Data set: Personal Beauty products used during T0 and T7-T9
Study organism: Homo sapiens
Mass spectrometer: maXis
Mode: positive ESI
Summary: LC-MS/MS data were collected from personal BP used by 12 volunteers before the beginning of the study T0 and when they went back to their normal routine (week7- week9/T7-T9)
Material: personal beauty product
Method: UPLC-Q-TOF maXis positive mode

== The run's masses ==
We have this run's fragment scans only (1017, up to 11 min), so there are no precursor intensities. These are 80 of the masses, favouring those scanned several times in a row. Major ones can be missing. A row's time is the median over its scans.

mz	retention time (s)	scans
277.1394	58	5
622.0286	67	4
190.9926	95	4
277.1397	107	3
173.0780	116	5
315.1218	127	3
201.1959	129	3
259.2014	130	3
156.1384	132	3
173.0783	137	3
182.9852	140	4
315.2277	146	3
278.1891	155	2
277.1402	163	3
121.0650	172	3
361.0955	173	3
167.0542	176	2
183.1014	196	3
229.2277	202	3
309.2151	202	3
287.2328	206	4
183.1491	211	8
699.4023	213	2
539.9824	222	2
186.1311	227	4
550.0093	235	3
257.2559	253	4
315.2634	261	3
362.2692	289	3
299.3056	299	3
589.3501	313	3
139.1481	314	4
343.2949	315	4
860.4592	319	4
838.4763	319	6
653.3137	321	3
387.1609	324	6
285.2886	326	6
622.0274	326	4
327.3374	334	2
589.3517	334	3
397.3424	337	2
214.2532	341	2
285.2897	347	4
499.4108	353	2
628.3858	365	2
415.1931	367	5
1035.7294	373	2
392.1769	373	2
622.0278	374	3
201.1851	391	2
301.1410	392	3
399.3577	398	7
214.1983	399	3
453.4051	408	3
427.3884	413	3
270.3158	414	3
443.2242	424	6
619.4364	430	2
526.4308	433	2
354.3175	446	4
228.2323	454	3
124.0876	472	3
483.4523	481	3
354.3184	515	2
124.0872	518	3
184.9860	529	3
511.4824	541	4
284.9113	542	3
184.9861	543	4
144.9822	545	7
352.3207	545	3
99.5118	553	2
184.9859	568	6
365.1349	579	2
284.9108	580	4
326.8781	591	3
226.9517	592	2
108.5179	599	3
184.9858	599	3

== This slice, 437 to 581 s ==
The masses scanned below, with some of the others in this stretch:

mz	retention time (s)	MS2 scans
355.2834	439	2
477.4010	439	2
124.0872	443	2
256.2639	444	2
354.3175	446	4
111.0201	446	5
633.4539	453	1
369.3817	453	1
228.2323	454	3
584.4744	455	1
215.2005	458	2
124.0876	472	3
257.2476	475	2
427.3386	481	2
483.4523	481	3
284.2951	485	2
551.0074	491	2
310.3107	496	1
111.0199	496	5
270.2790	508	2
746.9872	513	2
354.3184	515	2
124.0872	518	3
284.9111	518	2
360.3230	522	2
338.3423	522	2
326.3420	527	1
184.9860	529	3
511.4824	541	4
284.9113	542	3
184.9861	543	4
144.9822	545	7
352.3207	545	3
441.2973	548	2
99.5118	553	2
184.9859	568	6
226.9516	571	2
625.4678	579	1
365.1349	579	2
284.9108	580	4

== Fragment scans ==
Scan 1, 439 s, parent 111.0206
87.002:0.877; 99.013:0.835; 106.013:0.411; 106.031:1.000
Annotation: Ion formula probably C2H8O3P+. Much of the strong signal is not assigned to this ion.

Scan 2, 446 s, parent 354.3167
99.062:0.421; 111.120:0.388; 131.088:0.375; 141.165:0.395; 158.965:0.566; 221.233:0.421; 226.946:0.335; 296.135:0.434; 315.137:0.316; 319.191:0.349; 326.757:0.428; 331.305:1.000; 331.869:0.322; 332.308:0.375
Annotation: Formula: undetermined. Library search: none.

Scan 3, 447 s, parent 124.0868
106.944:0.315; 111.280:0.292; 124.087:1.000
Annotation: Ion formula probably C6H10N3+. A better scan would help confirm this.

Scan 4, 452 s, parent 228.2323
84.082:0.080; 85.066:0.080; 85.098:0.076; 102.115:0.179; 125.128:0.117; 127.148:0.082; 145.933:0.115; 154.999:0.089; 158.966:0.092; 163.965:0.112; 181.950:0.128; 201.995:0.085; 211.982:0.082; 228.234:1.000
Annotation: Ion formula probably C14H30NO+.

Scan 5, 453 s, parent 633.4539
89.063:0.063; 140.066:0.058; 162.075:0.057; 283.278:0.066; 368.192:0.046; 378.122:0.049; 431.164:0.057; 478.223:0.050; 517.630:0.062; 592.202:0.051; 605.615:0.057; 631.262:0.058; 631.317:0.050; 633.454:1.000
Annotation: Composition C32H66NaO10+; not identified further. Another ion of the same compound would help confirm this.

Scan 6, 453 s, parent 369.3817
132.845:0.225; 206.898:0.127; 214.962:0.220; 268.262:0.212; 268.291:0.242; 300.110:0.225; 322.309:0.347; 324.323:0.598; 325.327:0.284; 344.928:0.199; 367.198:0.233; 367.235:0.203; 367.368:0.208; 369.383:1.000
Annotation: Ion formula probably C23H49N2O+. A better scan would help confirm this.

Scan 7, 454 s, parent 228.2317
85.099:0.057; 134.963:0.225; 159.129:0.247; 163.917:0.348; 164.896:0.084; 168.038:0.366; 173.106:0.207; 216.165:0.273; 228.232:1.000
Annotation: Ion formula probably C14H30NO+. A better scan would help confirm this. Much of the strong signal is not assigned to this ion.

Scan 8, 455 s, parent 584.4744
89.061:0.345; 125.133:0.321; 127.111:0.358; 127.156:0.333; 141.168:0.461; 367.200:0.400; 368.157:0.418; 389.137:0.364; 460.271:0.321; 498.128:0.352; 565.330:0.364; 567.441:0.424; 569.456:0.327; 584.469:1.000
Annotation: Ion formula probably C30H66NO9+. A better scan would help confirm this. Much of the strong signal is not assigned to this ion.

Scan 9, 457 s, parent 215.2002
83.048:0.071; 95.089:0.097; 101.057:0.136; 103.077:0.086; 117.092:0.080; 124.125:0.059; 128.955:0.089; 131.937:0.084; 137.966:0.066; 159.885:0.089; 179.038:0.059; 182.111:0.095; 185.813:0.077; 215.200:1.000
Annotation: Formula: undetermined. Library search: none.

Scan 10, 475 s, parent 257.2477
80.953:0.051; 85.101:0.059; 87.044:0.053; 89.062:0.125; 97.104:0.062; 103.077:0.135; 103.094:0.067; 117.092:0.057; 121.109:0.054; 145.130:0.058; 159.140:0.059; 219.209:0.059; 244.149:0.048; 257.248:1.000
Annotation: Composition C16H33O2+; not identified further.

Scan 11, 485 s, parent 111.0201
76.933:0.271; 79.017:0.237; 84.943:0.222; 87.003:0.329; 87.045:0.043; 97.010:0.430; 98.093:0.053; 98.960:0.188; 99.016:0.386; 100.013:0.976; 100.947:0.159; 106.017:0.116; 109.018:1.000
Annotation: Ion formula probably C2H8O3P+. A better scan would help confirm this. Much of the strong signal is not assigned to this ion.

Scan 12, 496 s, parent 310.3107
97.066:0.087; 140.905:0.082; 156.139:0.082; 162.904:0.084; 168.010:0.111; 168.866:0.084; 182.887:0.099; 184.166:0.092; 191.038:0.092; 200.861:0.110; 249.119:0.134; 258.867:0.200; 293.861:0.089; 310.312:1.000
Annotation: Formula: undetermined. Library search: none.

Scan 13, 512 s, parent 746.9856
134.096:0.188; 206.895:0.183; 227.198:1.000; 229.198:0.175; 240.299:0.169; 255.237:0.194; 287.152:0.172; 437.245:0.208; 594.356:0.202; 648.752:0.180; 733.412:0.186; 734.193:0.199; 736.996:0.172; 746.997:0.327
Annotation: Formula: undetermined. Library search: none.

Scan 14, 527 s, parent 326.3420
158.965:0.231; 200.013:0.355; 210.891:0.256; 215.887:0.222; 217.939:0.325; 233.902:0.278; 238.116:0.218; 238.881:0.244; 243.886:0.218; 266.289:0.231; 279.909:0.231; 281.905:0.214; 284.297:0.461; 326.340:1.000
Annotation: Ion formula probably C21H44NO+. Much of the strong signal is not assigned to this ion.

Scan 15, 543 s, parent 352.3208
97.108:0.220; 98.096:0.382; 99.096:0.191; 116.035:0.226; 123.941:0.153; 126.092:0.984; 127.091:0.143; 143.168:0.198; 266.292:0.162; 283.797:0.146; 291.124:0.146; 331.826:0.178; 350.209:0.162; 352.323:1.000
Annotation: Formula: undetermined. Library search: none.

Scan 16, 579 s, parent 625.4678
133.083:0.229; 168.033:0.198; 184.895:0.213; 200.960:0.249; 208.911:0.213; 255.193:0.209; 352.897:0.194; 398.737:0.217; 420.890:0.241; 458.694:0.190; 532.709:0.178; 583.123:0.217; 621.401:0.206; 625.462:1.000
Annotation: Composition C34H66NaO8+; not identified further. Another ion of the same compound would help confirm this. Much of the strong signal is not assigned to this ion.

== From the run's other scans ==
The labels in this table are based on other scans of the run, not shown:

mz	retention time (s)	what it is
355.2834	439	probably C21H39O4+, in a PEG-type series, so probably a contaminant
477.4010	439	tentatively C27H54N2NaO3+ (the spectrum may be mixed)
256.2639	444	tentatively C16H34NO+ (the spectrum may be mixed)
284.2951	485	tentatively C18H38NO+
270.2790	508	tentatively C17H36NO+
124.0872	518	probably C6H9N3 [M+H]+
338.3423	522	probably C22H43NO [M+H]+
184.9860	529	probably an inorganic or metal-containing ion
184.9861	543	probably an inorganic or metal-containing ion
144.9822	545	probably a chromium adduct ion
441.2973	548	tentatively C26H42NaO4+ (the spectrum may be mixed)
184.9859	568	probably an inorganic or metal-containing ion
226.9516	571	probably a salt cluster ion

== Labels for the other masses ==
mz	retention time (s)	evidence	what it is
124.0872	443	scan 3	tentatively C6H10N3+
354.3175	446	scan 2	unknown
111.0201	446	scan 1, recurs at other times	tentatively C2H8O3P+ (the spectrum may be mixed) (perhaps background, or a peak's tail)
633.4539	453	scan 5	probably C32H66NaO10+
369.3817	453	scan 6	tentatively C23H49N2O+
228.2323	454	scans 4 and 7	tentatively C14H30NO+
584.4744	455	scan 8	tentatively C30H66NO9+ (the spectrum may be mixed)
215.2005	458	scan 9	unknown
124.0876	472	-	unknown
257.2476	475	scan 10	probably C16H33O2+
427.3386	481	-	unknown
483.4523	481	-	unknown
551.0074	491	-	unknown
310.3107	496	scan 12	unknown
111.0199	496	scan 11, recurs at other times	tentatively C2H8O3P+ (the spectrum may be mixed) (perhaps background, or a peak's tail)
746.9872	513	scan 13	unknown
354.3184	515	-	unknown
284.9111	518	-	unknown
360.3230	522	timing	probably [M+Na]+ of the molecule that gives 338.3423 (C22H43NO)
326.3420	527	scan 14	tentatively C21H44NO+ (the spectrum may be mixed)
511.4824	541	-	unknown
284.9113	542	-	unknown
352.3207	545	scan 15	unknown
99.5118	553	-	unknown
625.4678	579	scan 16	probably C34H66NaO8+ (the spectrum may be mixed)
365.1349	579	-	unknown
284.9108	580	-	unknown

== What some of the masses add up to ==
- At 522 s, 2 masses probably come from one molecule, C22H43NO: 338.3423 [M+H]+ and 360.3230 [M+Na]+.